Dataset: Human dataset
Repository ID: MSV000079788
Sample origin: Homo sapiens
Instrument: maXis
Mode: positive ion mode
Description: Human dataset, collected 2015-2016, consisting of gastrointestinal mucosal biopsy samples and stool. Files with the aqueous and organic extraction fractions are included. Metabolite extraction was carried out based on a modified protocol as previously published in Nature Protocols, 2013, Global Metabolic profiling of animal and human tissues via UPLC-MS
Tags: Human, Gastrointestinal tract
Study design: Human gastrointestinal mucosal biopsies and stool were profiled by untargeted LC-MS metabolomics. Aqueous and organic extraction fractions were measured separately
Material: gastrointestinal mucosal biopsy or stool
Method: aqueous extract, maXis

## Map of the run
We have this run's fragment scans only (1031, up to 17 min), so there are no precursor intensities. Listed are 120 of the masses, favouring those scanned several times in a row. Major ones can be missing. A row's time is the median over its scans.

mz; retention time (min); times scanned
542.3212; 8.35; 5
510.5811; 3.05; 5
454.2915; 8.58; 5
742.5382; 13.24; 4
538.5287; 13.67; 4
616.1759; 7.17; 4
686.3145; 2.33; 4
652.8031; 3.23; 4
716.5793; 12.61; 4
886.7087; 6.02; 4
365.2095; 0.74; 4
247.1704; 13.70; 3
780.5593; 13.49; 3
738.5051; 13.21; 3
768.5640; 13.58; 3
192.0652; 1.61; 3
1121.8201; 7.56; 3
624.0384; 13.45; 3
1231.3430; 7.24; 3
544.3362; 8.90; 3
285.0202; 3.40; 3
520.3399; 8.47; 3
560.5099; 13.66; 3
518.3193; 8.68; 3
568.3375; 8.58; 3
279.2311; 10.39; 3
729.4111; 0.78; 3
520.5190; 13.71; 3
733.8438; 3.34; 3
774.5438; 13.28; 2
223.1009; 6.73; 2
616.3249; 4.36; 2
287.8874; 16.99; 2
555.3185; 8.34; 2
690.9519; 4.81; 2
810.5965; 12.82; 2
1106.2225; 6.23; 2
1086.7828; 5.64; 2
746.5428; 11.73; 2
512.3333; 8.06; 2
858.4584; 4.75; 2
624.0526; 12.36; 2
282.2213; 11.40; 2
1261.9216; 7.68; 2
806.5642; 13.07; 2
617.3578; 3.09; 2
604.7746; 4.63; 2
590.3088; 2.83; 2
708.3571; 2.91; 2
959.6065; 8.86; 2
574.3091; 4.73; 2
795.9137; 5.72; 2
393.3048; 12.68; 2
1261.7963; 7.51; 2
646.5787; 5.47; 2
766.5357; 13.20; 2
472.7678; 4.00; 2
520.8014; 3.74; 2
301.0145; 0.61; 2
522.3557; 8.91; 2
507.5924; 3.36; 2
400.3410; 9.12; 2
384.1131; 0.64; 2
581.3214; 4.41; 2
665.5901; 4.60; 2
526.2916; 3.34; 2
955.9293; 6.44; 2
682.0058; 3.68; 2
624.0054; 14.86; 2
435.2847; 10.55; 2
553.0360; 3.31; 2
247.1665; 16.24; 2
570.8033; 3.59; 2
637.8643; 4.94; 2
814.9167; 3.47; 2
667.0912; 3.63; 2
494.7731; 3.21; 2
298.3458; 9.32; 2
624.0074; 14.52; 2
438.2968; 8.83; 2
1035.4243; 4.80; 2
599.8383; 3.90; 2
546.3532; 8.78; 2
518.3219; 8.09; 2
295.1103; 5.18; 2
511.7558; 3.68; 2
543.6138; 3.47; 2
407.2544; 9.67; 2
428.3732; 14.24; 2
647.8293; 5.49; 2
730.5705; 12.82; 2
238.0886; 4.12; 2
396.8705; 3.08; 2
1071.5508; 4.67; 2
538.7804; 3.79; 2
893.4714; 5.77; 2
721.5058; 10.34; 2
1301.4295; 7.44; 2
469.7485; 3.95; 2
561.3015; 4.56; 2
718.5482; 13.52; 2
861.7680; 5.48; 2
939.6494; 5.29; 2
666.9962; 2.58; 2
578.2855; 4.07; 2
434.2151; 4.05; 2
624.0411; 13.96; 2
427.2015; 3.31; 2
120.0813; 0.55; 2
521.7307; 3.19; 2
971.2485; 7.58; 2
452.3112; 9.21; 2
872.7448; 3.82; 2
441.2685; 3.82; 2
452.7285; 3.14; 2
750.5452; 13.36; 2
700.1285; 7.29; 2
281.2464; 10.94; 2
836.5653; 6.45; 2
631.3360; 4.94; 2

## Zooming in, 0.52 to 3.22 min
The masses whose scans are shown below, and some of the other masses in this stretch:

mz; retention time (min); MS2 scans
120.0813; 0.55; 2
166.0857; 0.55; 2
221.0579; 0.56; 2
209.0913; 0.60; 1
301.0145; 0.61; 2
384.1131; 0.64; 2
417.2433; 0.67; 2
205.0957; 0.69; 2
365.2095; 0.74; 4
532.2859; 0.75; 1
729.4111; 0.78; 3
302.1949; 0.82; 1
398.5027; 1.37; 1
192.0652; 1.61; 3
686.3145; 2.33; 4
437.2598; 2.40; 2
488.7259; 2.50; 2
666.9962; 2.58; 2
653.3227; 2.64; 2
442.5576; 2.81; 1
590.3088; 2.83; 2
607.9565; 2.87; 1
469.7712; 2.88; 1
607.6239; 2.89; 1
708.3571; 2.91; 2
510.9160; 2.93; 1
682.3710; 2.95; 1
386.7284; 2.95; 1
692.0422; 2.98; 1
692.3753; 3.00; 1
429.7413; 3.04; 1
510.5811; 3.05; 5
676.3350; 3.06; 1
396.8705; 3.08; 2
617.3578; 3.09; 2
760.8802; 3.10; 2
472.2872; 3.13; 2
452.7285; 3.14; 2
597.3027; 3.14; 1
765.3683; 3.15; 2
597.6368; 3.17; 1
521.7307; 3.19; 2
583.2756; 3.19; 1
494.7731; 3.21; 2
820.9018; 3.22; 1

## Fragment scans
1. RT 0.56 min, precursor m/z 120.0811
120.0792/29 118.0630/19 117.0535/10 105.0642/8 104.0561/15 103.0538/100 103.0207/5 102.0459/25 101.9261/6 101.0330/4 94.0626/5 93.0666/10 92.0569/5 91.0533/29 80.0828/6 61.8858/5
Ion formula C8H10N+; adduct and structure open. A better scan would help confirm this.
Fragment ions: 91.0533 C7H7+ loss of CH3N; 103.0538 C8H7+ loss of NH3

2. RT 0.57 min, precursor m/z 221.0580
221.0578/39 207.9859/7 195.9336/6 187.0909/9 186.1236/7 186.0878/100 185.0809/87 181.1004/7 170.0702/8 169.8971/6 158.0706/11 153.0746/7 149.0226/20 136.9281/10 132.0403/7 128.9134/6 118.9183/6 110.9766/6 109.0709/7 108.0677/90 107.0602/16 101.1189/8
Likely formula C10H9ClN4 ([M+H]+, ion C10H10ClN4+). A better scan would help confirm this.
Fragment ions: 107.0602 C6H7N2+; 158.0706 C9H8N3+ loss of CH2ClN; 170.0702 C10H8N3+ loss of H2ClN; 185.0809 C10H9N4+ loss of HCl; 221.0578 C10H10ClN4+ precursor

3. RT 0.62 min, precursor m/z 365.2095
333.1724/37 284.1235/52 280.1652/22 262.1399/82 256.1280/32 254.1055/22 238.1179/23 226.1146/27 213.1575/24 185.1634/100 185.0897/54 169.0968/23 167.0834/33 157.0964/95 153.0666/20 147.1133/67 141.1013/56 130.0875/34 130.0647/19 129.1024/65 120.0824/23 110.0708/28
Small ions: 130.0647 C9H8N+. Commonly read as 130.0647 (indole methylene), though other structures fit.

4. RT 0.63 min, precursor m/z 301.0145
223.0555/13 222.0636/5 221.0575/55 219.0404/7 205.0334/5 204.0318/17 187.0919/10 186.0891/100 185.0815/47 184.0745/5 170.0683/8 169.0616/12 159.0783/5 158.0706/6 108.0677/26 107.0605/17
Precursor loses SO3 to 221.0575. Formula candidates: C10H10ClN4O3S+, score 0.21.

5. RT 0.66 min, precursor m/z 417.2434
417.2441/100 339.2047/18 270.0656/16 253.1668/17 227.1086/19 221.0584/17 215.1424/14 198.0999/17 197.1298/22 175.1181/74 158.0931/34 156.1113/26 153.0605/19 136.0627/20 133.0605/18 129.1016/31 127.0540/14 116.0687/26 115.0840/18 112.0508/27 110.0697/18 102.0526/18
Likely formula C17H32N6O6 ([M+H]+, ion C17H33N6O6+). A better scan would help confirm this.
Fragment ions: 110.0697 C5H8N3+; 112.0508 C4H6N3O+; 127.0540 C10H7+; 133.0605 C4H9N2O3+; 175.1181 C6H15N4O2+; 339.2047 C16H27N4O4+ loss of CH6N2O2; 417.2441 C17H33N6O6+ precursor

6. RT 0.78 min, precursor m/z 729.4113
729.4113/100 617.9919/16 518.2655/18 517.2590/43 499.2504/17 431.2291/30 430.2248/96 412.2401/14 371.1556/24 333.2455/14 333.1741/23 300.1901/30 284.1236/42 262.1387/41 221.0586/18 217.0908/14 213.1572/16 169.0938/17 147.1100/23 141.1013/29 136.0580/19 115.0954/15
Ion formula probably C32H57N8O11+. A better scan would help confirm this.
Possible structures for C32H56N8O11 [M+H]+ (probability): CC(C)CC(NC(=O)C(N)C(C)C)C(=O)NC(CO)C(=O)N1CCCC1C(=O)NC(C)C(=O)NC(CC(=O)O)C(=O)NC(CCCCN)C(=O)O 0.26; other 0.74
Fragment ions: 141.1013 C7H13N2O+; 221.0586 C15H9O2+; 729.4113 C32H57N8O11+ precursor

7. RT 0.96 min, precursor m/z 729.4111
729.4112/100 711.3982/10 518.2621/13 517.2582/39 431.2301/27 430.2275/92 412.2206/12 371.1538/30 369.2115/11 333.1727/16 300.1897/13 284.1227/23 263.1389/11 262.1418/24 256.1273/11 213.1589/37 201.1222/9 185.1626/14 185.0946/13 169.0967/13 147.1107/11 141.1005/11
Likely formula C32H56N8O11 ([M+H]+, ion C32H57N8O11+).
Fragment ions: 169.0967 C8H13N2O2+; 185.0946 C13H13O+; 201.1222 C9H17N2O3+; 213.1589 C11H21N2O2+; 256.1273 C11H18N3O4+; 263.1389 C14H19N2O3+; 412.2206 C18H30N5O6+; 711.3982 C32H55N8O10+ loss of H2O; 729.4112 C32H57N8O11+ precursor

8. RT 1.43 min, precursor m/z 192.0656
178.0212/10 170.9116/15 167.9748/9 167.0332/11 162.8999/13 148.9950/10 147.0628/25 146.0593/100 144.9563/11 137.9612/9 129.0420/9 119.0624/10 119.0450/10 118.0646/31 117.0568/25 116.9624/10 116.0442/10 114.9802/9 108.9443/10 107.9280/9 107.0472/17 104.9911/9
Likely formula C10H9NO3 ([M+H]+, ion C10H10NO3+).
Fragment ions: 118.0646 C8H8N+ loss of C2H2O3; 146.0593 C9H8NO+ loss of CH2O2

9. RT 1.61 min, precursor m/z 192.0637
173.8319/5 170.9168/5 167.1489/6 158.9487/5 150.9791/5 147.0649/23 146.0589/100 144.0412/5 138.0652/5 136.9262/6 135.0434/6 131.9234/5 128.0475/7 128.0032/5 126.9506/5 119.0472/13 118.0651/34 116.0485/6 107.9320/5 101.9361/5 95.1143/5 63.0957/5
Likely formula C10H9NO3 ([M+H]+, ion C10H10NO3+). Likely class: Indoles and derivatives.
Fragment ions: 116.0485 C8H6N+ loss of C2H4O3; 118.0651 C8H8N+ loss of C2H2O3; 135.0434 C8H7O2+ loss of C2H3NO; 146.0589 C9H8NO+ loss of CH2O2

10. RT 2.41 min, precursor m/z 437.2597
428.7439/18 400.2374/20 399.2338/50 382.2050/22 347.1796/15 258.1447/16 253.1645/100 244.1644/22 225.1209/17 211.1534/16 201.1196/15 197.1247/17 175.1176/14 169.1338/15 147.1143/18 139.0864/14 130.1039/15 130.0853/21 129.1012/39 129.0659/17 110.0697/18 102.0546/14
Small ions: 102.0546 C4H8NO2+.

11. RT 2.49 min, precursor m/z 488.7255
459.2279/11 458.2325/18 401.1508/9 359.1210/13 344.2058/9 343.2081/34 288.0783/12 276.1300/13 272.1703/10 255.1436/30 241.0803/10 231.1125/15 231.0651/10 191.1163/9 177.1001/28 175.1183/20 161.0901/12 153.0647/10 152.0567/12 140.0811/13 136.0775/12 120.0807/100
No annotation.

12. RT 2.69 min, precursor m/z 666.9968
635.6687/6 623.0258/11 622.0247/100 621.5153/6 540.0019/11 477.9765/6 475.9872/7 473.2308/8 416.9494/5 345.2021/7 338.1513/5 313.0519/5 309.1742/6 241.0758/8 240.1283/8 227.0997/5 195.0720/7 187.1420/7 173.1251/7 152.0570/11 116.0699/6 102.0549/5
Small ions: 116.0699 C5H10NO2+, 102.0549 C4H8NO2+.

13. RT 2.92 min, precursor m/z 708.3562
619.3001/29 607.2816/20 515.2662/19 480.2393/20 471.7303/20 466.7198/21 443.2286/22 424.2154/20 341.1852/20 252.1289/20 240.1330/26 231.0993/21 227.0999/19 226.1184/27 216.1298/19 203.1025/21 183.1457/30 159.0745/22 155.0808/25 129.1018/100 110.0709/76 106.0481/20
No annotation.

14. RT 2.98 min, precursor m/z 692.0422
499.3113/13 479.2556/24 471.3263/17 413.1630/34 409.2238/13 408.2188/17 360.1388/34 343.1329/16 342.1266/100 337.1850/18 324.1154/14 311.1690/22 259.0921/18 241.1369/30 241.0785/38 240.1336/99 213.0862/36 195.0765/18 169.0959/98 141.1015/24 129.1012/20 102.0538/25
Small ions: 102.0538 C4H8NO2+.

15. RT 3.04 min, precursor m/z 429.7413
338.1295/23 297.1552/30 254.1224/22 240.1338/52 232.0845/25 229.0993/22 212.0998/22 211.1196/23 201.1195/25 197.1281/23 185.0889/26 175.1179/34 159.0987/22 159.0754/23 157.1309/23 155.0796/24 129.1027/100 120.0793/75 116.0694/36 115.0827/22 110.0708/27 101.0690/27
Small ions: 116.0694 C5H10NO2+.

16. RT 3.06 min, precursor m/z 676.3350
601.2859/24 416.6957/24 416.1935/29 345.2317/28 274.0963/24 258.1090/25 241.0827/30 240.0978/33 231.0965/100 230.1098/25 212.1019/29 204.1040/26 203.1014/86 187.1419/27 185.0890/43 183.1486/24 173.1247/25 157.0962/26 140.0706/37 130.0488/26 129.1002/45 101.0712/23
Small ions: 101.0712 C4H9N2O+.

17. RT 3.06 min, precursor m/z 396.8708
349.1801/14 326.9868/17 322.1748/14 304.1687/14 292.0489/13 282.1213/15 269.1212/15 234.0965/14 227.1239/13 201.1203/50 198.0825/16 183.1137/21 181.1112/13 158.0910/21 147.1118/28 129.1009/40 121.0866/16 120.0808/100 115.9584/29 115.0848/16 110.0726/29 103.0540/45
Small ions: 147.1118 C6H15N2O2+, 103.0540 C8H7+.

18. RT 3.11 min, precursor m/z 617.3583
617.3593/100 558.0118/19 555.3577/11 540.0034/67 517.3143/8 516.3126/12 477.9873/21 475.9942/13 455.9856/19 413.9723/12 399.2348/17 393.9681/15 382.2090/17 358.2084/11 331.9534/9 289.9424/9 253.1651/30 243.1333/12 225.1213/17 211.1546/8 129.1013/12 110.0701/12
Likely formula C26H48N8O9 ([M+H]+, ion C26H49N8O9+).

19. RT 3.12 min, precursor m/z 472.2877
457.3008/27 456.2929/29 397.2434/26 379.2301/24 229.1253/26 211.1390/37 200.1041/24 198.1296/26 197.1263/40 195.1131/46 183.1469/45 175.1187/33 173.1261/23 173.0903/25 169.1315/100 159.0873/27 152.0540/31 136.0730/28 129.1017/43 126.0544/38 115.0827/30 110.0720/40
No annotation.

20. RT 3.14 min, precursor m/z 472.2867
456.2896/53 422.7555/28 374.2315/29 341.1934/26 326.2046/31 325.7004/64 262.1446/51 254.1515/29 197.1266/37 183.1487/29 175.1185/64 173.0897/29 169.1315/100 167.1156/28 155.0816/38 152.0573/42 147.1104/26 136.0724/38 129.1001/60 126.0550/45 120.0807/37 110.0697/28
No confident match or formula.

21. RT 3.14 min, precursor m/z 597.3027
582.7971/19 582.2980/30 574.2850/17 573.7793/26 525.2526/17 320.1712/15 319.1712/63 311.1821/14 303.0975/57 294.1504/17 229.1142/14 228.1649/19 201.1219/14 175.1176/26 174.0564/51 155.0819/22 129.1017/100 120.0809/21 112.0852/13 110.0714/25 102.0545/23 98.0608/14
Small ions: 102.0545 C4H8NO2+, 98.0608 C5H8NO+.

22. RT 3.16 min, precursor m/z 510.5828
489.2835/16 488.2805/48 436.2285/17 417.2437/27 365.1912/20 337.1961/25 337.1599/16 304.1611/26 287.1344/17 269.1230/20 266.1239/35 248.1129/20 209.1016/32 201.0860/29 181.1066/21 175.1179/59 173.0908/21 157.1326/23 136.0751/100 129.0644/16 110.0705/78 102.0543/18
Small ions: 102.0543 C4H8NO2+.

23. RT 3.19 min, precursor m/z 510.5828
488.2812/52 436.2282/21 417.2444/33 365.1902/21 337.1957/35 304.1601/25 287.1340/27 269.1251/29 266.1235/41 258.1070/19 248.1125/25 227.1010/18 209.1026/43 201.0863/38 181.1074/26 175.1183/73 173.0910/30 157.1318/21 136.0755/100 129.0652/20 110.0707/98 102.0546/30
Small ions: 102.0546 C4H8NO2+.

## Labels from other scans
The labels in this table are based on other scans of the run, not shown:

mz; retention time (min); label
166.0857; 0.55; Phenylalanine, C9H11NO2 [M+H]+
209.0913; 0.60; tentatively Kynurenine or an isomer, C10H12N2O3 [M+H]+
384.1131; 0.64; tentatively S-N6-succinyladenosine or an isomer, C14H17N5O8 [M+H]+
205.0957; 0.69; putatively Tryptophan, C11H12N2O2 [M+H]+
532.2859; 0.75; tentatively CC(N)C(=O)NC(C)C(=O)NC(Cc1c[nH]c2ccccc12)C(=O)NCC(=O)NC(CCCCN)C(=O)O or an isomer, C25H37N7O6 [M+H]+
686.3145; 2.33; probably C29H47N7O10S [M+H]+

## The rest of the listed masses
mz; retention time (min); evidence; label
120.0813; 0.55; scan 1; probably C8H10N+
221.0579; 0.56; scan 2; probably C10H9ClN4 [M+H]+
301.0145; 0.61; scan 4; unknown
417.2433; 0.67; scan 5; probably C17H32N6O6 [M+H]+
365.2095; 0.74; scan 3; unknown
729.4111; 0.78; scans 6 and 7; probably C32H56N8O11 [M+H]+
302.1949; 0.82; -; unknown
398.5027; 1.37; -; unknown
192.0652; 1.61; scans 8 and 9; probably C10H9NO3 [M+H]+
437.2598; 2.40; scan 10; unknown
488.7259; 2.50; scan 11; unknown
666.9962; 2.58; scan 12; unknown
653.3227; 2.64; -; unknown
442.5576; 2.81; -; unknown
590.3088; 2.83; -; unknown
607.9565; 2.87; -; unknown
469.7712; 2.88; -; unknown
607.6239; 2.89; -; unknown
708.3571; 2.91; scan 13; unknown
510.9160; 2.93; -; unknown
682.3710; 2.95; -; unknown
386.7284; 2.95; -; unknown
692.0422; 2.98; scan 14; unknown
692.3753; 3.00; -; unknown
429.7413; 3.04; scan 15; unknown
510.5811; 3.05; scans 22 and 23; unknown
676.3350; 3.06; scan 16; unknown
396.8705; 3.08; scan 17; unknown
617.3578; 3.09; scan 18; probably C26H48N8O9 [M+H]+
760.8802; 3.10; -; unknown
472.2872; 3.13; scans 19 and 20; unknown
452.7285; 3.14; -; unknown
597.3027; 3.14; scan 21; unknown
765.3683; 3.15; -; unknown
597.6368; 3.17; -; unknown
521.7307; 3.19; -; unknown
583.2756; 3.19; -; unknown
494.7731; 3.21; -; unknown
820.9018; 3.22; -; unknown